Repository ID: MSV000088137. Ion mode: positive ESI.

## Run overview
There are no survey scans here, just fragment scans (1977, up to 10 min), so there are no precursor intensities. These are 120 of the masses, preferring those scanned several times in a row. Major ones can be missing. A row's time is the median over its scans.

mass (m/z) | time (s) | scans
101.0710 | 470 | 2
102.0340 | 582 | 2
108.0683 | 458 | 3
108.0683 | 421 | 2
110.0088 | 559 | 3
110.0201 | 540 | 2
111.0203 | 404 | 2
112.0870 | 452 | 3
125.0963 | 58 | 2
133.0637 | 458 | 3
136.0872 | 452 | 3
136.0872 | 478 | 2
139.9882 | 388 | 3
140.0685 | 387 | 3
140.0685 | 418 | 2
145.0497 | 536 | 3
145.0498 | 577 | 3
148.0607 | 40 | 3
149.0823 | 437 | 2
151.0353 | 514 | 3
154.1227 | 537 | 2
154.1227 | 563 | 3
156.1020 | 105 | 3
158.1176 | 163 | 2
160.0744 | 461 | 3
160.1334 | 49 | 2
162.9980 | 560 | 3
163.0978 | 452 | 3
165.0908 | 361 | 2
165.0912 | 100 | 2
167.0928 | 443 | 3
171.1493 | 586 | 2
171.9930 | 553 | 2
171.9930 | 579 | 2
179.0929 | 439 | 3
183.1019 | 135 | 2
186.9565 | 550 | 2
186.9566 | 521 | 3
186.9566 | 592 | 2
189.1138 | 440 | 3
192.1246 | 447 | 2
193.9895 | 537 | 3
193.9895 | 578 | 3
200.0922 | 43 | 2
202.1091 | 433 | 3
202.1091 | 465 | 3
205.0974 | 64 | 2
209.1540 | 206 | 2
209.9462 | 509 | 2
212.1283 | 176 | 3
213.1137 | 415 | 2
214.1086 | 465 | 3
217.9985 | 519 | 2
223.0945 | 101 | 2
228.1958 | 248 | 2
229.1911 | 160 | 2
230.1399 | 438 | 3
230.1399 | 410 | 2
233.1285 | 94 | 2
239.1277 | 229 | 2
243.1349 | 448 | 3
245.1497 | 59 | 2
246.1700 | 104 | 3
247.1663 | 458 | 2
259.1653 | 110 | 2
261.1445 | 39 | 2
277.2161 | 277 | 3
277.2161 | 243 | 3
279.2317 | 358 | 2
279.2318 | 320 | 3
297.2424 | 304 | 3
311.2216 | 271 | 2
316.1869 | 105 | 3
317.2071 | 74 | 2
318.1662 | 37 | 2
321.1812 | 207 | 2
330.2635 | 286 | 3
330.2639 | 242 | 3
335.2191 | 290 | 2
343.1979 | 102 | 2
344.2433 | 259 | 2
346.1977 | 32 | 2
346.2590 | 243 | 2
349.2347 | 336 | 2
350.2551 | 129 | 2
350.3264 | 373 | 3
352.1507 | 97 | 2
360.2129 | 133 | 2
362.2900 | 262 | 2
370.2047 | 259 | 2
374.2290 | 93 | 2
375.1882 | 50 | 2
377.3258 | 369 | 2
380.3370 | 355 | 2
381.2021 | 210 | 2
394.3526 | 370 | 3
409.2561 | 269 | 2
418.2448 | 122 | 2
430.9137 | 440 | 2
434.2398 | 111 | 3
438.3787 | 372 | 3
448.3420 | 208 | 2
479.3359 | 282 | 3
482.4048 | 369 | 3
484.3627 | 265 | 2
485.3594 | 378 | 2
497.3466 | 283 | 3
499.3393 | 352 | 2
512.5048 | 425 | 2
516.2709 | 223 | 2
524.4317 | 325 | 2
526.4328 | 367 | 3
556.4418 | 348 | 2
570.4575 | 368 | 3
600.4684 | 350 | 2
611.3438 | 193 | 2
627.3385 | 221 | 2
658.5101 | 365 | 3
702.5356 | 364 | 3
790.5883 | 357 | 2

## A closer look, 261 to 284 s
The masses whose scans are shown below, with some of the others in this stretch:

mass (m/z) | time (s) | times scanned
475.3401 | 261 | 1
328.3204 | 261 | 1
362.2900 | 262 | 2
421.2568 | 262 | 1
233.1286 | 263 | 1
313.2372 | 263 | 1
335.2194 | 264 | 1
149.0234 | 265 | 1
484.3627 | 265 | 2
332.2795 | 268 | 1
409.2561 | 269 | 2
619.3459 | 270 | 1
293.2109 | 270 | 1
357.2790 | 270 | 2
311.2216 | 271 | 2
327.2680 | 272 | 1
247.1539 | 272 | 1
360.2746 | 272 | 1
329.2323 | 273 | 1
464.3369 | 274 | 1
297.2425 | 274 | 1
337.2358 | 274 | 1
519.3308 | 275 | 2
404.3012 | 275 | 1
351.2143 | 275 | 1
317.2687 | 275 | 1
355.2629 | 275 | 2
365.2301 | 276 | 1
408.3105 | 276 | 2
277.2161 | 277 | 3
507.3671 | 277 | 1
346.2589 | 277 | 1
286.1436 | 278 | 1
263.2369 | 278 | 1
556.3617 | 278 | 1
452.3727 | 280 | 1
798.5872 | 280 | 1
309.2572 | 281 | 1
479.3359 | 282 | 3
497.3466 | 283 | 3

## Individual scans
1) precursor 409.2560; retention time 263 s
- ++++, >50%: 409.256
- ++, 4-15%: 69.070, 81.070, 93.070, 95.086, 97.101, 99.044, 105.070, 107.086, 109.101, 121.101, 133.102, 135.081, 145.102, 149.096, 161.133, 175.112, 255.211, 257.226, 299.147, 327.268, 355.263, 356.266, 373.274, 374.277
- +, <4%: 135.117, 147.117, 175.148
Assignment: Ion formula probably C21H38NaO6+. Another ion of the same compound would help confirm this.
Annotated peaks:
- 409.256: C21H38NaO6+ precursor
- 299.147: C13H24NaO6+
- 257.226: C19H29+
- 255.211: C19H27+
- 175.148: C13H19+
- 175.112: C12H15O+
- 161.133: C12H17+
- 149.096: C10H13O+
- 147.117: C11H15+
- 145.102: C11H13+
- 135.117: C10H15+
- 135.081: C9H11O+
- 133.102: C10H13+
- 121.101: C9H13+
- 109.101: C8H13+
- 107.086: C8H11+
- 105.070: C8H9+
- 99.044: C5H7O2+
- 97.101: C7H13+
- 95.086: C7H11+
- 93.070: C7H9+
- 81.070: C6H9+
- 69.070: C5H9+

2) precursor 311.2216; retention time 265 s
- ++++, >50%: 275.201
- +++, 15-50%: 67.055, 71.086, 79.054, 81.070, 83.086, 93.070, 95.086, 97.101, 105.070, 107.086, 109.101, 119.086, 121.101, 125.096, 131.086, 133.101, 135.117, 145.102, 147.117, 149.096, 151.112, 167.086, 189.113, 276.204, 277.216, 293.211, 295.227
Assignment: Ion formula C18H31O4+; adduct and structure open.
Annotated peaks:
- 293.211: C18H29O3+
- 275.201: C18H27O2+
- 189.113: C9H17O4+
- 167.086: C13H11+
- 151.112: C10H15O+
- 149.096: C10H13O+
- 147.117: C11H15+
- 145.102: C11H13+
- 135.117: C10H15+
- 133.101: C10H13+
- 131.086: C10H11+
- 125.096: C8H13O+
- 121.101: C9H13+
- 119.086: C9H11+
- 109.101: C8H13+
- 107.086: C8H11+
- 105.070: C8H9+
- 97.101: C7H13+
- 95.086: C7H11+
- 93.070: C7H9+
- 83.086: C6H11+
- 81.070: C6H9+
- 79.054: C6H7+
- 71.086: C5H11+
- 67.055: C5H7+

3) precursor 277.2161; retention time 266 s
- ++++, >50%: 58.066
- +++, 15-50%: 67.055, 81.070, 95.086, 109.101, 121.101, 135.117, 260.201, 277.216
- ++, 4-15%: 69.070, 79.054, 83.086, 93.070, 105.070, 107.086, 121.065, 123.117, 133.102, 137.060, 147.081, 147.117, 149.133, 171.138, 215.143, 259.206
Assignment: Ion formula C18H29O2+; adduct and structure open.
Annotated peaks:
- 277.216: C18H29O2+ precursor
- 259.206: C18H27O+
- 215.143: C15H19O+
- 171.138: C10H19O2+
- 149.133: C11H17+
- 147.117: C11H15+
- 147.081: C10H11O+
- 137.060: C8H9O2+
- 135.117: C10H15+
- 133.102: C10H13+
- 123.117: C9H15+
- 121.101: C9H13+
- 121.065: C8H9O+
- 109.101: C8H13+
- 107.086: C8H11+
- 105.070: C8H9+
- 95.086: C7H11+
- 93.070: C7H9+
- 83.086: C6H11+
- 81.070: C6H9+
- 79.054: C6H7+
- 69.070: C5H9+
- 67.055: C5H7+

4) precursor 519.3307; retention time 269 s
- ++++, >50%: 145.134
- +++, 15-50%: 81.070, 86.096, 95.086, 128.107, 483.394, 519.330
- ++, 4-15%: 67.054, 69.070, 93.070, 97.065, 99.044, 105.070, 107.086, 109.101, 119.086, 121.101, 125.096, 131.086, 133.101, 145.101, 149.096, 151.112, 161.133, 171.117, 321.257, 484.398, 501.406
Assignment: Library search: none. No confident formula. Small ions: 171.117 C13H15+, 161.133 C12H17+, 151.112 C10H15O+, 149.096 C10H13O+, 145.134 C7H17N2O+, 145.101 C11H13+, 133.101 C10H13+, 131.086 C10H11+, 128.107 C7H14NO+, 125.096 C8H13O+, 121.101 C9H13+, 119.086 C9H11+, 109.101 C8H13+, 107.086 C8H11+, 105.070 C8H9+, 99.044 C5H7O2+, 97.065 C6H9O+, 95.086 C7H11+, 93.070 C7H9+, 86.096 C5H12N+, 81.070 C6H9+, 69.070 C5H9+, 67.054 C5H7+. Possible markers: 86.096 (leucine or isoleucine immonium).

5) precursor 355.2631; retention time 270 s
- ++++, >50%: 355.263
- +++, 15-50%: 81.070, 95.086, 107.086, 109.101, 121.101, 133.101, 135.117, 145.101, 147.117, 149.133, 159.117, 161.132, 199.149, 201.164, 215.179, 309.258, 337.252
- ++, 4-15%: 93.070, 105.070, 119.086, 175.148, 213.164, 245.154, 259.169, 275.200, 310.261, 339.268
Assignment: Ion formula C24H35O2+; adduct and structure open.
Annotated peaks:
- 355.263: C24H35O2+ precursor
- 337.252: C24H33O+
- 309.258: C23H33+
- 275.200: C18H27O2+
- 259.169: C17H23O2+
- 245.154: C16H21O2+
- 215.179: C16H23+
- 213.164: C16H21+
- 201.164: C15H21+
- 199.149: C15H19+
- 175.148: C13H19+
- 161.132: C12H17+
- 159.117: C12H15+
- 149.133: C11H17+
- 147.117: C11H15+
- 145.101: C11H13+
- 135.117: C10H15+
- 133.101: C10H13+
- 121.101: C9H13+
- 119.086: C9H11+
- 109.101: C8H13+
- 107.086: C8H11+
- 105.070: C8H9+
- 95.086: C7H11+
- 93.070: C7H9+
- 81.070: C6H9+

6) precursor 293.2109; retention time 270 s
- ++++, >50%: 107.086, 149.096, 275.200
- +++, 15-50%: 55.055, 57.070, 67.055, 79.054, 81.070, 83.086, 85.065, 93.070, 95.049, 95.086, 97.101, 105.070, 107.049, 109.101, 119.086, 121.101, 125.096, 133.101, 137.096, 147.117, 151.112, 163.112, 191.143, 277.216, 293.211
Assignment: Ion formula C18H29O3+; adduct and structure open.
Annotated peaks:
- 293.211: C18H29O3+ precursor
- 275.200: C18H27O2+
- 191.143: C13H19O+
- 163.112: C11H15O+
- 151.112: C10H15O+
- 149.096: C10H13O+
- 147.117: C11H15+
- 137.096: C9H13O+
- 133.101: C10H13+
- 125.096: C8H13O+
- 121.101: C9H13+
- 119.086: C9H11+
- 109.101: C8H13+
- 107.086: C8H11+
- 107.049: C7H7O+
- 105.070: C8H9+
- 97.101: C7H13+
- 95.086: C7H11+
- 95.049: C6H7O+
- 93.070: C7H9+
- 85.065: C5H9O+
- 83.086: C6H11+
- 81.070: C6H9+
- 79.054: C6H7+
- 67.055: C5H7+
- 57.070: C4H9+
- 55.055: C4H7+

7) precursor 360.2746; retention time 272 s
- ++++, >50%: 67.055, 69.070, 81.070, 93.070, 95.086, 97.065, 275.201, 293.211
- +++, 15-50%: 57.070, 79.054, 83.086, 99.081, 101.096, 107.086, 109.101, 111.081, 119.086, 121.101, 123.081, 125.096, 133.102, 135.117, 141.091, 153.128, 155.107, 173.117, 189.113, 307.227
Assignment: Ion formula C19H38NO5+; adduct and structure open. Likely class: Fatty Acyls.
Annotated peaks:
- 307.227: C19H31O3+
- 293.211: C18H29O3+
- 275.201: C18H27O2+
- 189.113: C9H17O4+
- 173.117: C9H17O3+
- 155.107: C9H15O2+
- 153.128: C10H17O+
- 141.091: C8H13O2+
- 135.117: C10H15+
- 133.102: C10H13+
- 125.096: C8H13O+
- 123.081: C8H11O+
- 121.101: C9H13+
- 119.086: C9H11+
- 111.081: C7H11O+
- 109.101: C8H13+
- 107.086: C8H11+
- 101.096: C6H13O+
- 99.081: C6H11O+
- 97.065: C6H9O+
- 95.086: C7H11+
- 93.070: C7H9+
- 83.086: C6H11+
- 81.070: C6H9+
- 79.054: C6H7+
- 69.070: C5H9+
- 67.055: C5H7+
- 57.070: C4H9+

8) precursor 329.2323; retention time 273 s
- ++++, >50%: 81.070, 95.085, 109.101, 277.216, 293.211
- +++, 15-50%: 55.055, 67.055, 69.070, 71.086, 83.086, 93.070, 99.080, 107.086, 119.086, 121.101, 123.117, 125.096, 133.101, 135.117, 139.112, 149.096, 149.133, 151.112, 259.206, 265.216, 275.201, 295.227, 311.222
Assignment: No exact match. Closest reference: FA 18:2;O ([M+H]+ 297.2424), shifted by +31.9898 (+O2). (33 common, 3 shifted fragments) Likely C18H32O5, observed as [M+H]+. Treat the relationship as a lead only.
Annotated peaks:
- 311.222: C18H31O4+
- 293.211: C18H29O3+
- 275.201: C18H27O2+
- 149.133: C11H17+
- 139.112: C9H15O+
- 135.117: C10H15+
- 133.101: C10H13+
- 125.096: C8H13O+
- 123.117: C9H15+
- 121.101: C9H13+
- 119.086: C9H11+
- 109.101: C8H13+
- 107.086: C8H11+
- 99.080: C6H11O+
- 95.085: C7H11+
- 93.070: C7H9+
- 83.086: C6H11+
- 81.070: C6H9+
- 71.086: C5H11+
- 69.070: C5H9+
- 67.055: C5H7+
- 55.055: C4H7+

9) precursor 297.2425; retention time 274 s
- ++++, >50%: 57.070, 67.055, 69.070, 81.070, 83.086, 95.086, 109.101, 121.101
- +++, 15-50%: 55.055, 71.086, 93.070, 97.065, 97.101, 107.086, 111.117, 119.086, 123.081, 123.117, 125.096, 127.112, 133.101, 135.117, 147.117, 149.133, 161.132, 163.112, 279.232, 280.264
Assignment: Tentatively the lipid FA 18:1;O2 (C18H34O4, [M+H-H2O]+).
Annotated peaks:
- 279.232: C18H31O2+
- 163.112: C11H15O+
- 161.132: C12H17+
- 149.133: C11H17+
- 147.117: C11H15+
- 135.117: C10H15+
- 133.101: C10H13+
- 127.112: C8H15O+
- 125.096: C8H13O+
- 123.117: C9H15+
- 123.081: C8H11O+
- 121.101: C9H13+
- 119.086: C9H11+
- 111.117: C8H15+
- 109.101: C8H13+
- 107.086: C8H11+
- 97.101: C7H13+
- 97.065: C6H9O+
- 95.086: C7H11+
- 93.070: C7H9+
- 83.086: C6H11+
- 81.070: C6H9+
- 71.086: C5H11+
- 69.070: C5H9+
- 67.055: C5H7+
- 57.070: C4H9+
- 55.055: C4H7+

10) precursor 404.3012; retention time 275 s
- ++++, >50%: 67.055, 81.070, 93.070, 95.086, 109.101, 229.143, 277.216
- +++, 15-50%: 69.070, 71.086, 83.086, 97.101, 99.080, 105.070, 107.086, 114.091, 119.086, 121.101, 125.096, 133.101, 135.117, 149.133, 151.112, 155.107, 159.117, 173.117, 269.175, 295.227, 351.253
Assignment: Ion formula C21H42NO6+; adduct and structure open.
Annotated peaks:
- 351.253: C21H35O4+
- 295.227: C18H31O3+
- 277.216: C18H29O2+
- 229.143: C12H21O4+
- 173.117: C9H17O3+
- 159.117: C12H15+
- 155.107: C9H15O2+
- 151.112: C10H15O+
- 149.133: C11H17+
- 135.117: C10H15+
- 133.101: C10H13+
- 125.096: C8H13O+
- 121.101: C9H13+
- 119.086: C9H11+
- 109.101: C8H13+
- 107.086: C8H11+
- 105.070: C8H9+
- 99.080: C6H11O+
- 97.101: C7H13+
- 95.086: C7H11+
- 93.070: C7H9+
- 83.086: C6H11+
- 81.070: C6H9+
- 71.086: C5H11+
- 69.070: C5H9+
- 67.055: C5H7+

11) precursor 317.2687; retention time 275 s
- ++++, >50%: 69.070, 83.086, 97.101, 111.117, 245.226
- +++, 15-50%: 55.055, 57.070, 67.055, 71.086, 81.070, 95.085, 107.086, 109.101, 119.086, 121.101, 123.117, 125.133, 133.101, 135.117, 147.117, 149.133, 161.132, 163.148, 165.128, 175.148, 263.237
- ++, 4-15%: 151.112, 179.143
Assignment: Likely formula C18H36O4 ([M+H]+, ion C18H37O4+). Likely class: Fatty Acyls.
Annotated peaks:
- 263.237: C18H31O+
- 245.226: C18H29+
- 165.128: C11H17O+
- 163.148: C12H19+
- 161.132: C12H17+
- 151.112: C10H15O+
- 149.133: C11H17+
- 147.117: C11H15+
- 135.117: C10H15+
- 133.101: C10H13+
- 125.133: C9H17+
- 123.117: C9H15+
- 121.101: C9H13+
- 119.086: C9H11+
- 111.117: C8H15+
- 109.101: C8H13+
- 107.086: C8H11+
- 97.101: C7H13+
- 95.085: C7H11+
- 83.086: C6H11+
- 81.070: C6H9+
- 71.086: C5H11+
- 69.070: C5H9+
- 67.055: C5H7+
- 57.070: C4H9+
- 55.055: C4H7+

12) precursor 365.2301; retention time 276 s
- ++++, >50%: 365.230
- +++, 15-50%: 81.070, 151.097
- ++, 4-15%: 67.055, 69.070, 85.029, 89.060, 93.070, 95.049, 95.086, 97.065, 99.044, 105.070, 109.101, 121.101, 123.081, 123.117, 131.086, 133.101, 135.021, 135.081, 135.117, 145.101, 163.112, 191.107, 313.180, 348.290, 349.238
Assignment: Ion formula probably C19H34NaO5+. Another ion of the same compound would help confirm this.
Annotated peaks:
- 365.230: C19H34NaO5+ precursor
- 191.107: C12H15O2+
- 163.112: C11H15O+
- 151.097: C6H15O4+
- 145.101: C11H13+
- 135.117: C10H15+
- 135.081: C9H11O+
- 133.101: C10H13+
- 131.086: C10H11+
- 123.117: C9H15+
- 123.081: C8H11O+
- 121.101: C9H13+
- 109.101: C8H13+
- 105.070: C8H9+
- 99.044: C5H7O2+
- 97.065: C6H9O+
- 95.086: C7H11+
- 95.049: C6H7O+
- 93.070: C7H9+
- 85.029: C4H5O2+
- 81.070: C6H9+
- 69.070: C5H9+
- 67.055: C5H7+

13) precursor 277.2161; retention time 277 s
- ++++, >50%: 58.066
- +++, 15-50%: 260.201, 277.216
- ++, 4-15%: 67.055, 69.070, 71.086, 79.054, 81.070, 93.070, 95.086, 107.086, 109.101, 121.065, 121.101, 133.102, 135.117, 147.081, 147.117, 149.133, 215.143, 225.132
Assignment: Ion formula C18H29O2+; adduct and structure open. Some main peaks are unassigned, so the spectrum may be mixed.

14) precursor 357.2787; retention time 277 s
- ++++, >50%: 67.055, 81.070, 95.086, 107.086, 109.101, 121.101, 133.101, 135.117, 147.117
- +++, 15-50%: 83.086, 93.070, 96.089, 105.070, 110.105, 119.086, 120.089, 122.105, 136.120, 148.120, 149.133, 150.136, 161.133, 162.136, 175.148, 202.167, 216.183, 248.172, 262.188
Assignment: Ion formula C24H37O2+; adduct and structure open.
Annotated peaks:
- 175.148: C13H19+
- 161.133: C12H17+
- 149.133: C11H17+
- 147.117: C11H15+
- 135.117: C10H15+
- 133.101: C10H13+
- 121.101: C9H13+
- 119.086: C9H11+
- 109.101: C8H13+
- 107.086: C8H11+
- 105.070: C8H9+
- 95.086: C7H11+
- 93.070: C7H9+
- 83.086: C6H11+
- 81.070: C6H9+
- 67.055: C5H7+

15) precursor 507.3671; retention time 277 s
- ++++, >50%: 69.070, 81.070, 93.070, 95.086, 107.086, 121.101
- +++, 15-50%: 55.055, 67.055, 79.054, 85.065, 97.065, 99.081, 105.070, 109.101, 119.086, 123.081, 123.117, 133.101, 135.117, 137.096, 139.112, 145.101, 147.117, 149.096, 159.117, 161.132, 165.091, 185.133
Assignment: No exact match. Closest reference: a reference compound, CC(C(O)C=CC(C)(C)O)C1CCC2(C)C3C(=O)C=C4C(CCC(O)C4(C)C)C3(C)CCC12C ([M+H]+ 473.3625), shifted by +34.0055 (+H2O2). 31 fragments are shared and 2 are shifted. That gives C30H50O6 ([M+H]+). Most simply two hydroxyls across a double bond, position undetermined. The formula is firmer than the structure.
Annotated peaks:
- 185.133: C14H17+
- 165.091: C10H13O2+
- 161.132: C12H17+
- 159.117: C12H15+
- 149.096: C10H13O+
- 147.117: C11H15+
- 145.101: C11H13+
- 135.117: C10H15+
- 133.101: C10H13+
- 123.117: C9H15+
- 121.101: C9H13+
- 119.086: C9H11+
- 109.101: C8H13+
- 107.086: C8H11+
- 105.070: C8H9+
- 97.065: C6H9O+
- 95.086: C7H11+
- 93.070: C7H9+
- 81.070: C6H9+
- 79.054: C6H7+
- 69.070: C5H9+
- 67.055: C5H7+
- 55.055: C4H7+

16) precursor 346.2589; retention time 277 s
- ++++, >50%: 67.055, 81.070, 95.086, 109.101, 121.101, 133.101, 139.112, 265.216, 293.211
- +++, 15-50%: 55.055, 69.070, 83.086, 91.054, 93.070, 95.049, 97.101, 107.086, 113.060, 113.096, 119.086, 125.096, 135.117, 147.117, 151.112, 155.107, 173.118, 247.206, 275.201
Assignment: Comes out with scan 8, and the two masses fit one molecule, C18H32O5, as [M+H]+ there and [M+NH4]+ here. The ion is then C18H36NO5+.
Annotated peaks:
- 293.211: C18H29O3+
- 275.201: C18H27O2+
- 265.216: C17H29O2+
- 247.206: C17H27O+
- 173.118: C9H17O3+
- 155.107: C9H15O2+
- 151.112: C10H15O+
- 147.117: C11H15+
- 139.112: C9H15O+
- 135.117: C10H15+
- 133.101: C10H13+
- 125.096: C8H13O+
- 121.101: C9H13+
- 119.086: C9H11+
- 113.096: C7H13O+
- 113.060: C6H9O2+
- 109.101: C8H13+
- 107.086: C8H11+
- 97.101: C7H13+
- 95.086: C7H11+
- 95.049: C6H7O+
- 93.070: C7H9+
- 91.054: C7H7+
- 83.086: C6H11+
- 81.070: C6H9+
- 69.070: C5H9+
- 67.055: C5H7+
- 55.055: C4H7+

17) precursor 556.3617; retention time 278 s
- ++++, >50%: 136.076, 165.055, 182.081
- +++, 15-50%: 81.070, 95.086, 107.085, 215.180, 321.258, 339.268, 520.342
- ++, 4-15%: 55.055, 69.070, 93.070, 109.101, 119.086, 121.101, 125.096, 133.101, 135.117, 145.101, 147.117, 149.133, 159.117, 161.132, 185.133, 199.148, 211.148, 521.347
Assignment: [M+H]+ of C33H49NO6: Tyr-DCA, CC(CCC(=O)NC(Cc1ccc(O)cc1)C(=O)O)C1CCC2C3CCC4CC(O)CCC4(C)C3CC(O)C12C, or an isomer much like it.
Possible structures for C33H49NO6 [M+H]+ (probability):
- Tyr-DCA, CC(CCC(=O)NC(Cc1ccc(O)cc1)C(=O)O)C1CCC2C3CCC4CC(O)CCC4(C)C3CC(O)C12C: 0.43
- Tyr-CDCA, CC(CCC(=O)NC(Cc1ccc(O)cc1)C(=O)O)C1CCC2C3C(O)CC4CC(O)CCC4(C)C3CCC12C: 0.08
- not listed: 0.49
Annotated peaks:
- 520.342: C33H46NO4+
- 339.268: C24H35O+
- 321.258: C24H33+
- 215.180: C16H23+
- 211.148: C16H19+
- 199.148: C15H19+
- 185.133: C14H17+
- 182.081: C9H12NO3+
- 165.055: C9H9O3+
- 161.132: C12H17+
- 159.117: C12H15+
- 149.133: C11H17+
- 147.117: C11H15+
- 145.101: C11H13+
- 136.076: C8H10NO+
- 135.117: C10H15+
- 133.101: C10H13+
- 125.096: C8H13O+
- 121.101: C9H13+
- 119.086: C9H11+
- 109.101: C8H13+
- 107.085: C8H11+
- 95.086: C7H11+
- 93.070: C7H9+
- 81.070: C6H9+
- 69.070: C5H9+
- 55.055: C4H7+

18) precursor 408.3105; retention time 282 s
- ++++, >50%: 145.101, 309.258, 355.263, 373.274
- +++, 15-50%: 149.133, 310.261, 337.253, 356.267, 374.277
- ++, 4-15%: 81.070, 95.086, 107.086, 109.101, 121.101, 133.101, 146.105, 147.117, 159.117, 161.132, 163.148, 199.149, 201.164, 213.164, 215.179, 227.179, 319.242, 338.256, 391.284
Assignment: Level 3: C24H38O4 | [M+NH4]+ | 12-Ketolithocholic acid or isomer | CC(CCC(=O)O)C1CCC2C3CCC4CC(O)CCC4(C)C3CC(=O)C12C.
Annotated peaks:
- 391.284: C24H39O4+
- 373.274: C24H37O3+
- 355.263: C24H35O2+
- 337.253: C24H33O+
- 309.258: C23H33+
- 215.179: C16H23+
- 213.164: C16H21+
- 201.164: C15H21+
- 199.149: C15H19+
- 163.148: C12H19+
- 161.132: C12H17+
- 159.117: C12H15+
- 149.133: C11H17+
- 147.117: C11H15+
- 145.101: C11H13+
- 133.101: C10H13+
- 121.101: C9H13+
- 109.101: C8H13+
- 107.086: C8H11+
- 95.086: C7H11+
- 81.070: C6H9+

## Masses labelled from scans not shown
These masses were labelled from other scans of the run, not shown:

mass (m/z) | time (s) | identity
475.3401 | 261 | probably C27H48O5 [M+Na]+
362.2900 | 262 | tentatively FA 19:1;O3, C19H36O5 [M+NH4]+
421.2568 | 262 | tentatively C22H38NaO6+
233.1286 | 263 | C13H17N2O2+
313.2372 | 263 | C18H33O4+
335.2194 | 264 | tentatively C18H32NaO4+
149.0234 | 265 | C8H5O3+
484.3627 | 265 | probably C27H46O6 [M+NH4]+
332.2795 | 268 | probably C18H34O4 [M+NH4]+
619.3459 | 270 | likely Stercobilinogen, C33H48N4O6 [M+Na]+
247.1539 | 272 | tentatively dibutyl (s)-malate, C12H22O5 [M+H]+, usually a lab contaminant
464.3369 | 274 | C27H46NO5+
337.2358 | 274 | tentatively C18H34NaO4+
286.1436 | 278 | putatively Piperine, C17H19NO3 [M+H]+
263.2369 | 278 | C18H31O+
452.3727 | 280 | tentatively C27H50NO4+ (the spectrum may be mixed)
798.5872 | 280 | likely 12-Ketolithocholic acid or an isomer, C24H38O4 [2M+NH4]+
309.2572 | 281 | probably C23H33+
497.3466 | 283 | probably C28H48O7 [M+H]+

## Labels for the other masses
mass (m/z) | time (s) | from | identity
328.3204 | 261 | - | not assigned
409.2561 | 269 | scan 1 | tentatively C21H38NaO6+
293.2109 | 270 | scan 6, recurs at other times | C18H29O3+ (perhaps background, or a peak's tail)
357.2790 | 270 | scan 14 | C24H37O2+
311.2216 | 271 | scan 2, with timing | probably [M+H-H2O]+ of the molecule that gives 329.2323 (C18H32O5)
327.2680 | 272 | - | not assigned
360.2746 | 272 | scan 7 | C19H38NO5+
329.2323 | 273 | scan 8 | probably C18H32O5 [M+H]+
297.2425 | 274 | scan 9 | tentatively FA 18:1;O2, C18H34O4 [M+H-H2O]+
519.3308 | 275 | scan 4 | not assigned
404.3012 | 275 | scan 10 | C21H42NO6+
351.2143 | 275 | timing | probably [M+Na]+ of the molecule that gives 329.2323 (C18H32O5)
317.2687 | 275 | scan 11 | probably C18H36O4 [M+H]+
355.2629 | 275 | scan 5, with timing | probably [M+H-2H2O]+ of the molecule that gives 798.5872 (likely 12-Ketolithocholic acid or an isomer)
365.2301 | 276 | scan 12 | tentatively C19H34NaO5+
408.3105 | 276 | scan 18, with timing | probably [M+NH4]+ of the molecule that gives 798.5872 (likely 12-Ketolithocholic acid or an isomer)
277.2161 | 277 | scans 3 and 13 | C18H29O2+
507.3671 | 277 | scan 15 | probably C30H50O6 [M+H]+
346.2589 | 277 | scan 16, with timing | probably [M+NH4]+ of the molecule that gives 329.2323 (C18H32O5)
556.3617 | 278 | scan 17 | Tyr-DCA or an isomer, C33H49NO6 [M+H]+
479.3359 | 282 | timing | probably [M+H-H2O]+ of the molecule that gives 497.3466 (C28H48O7)

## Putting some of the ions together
- At 273 s, 4 masses probably come from one molecule, C18H32O5: 329.2323 [M+H]+, 351.2143 [M+Na]+, 346.2589 [M+NH4]+ and 311.2216 [M+H-H2O]+.
- At 280 s, 3 masses probably come from one molecule, likely 12-Ketolithocholic acid or an isomer (C24H38O4): 798.5872 [2M+NH4]+, 408.3105 [M+NH4]+ and 355.2629 [M+H-2H2O]+.
- At 283 s, 2 masses probably come from one molecule, C28H48O7: 497.3466 [M+H]+ and 479.3359 [M+H-H2O]+.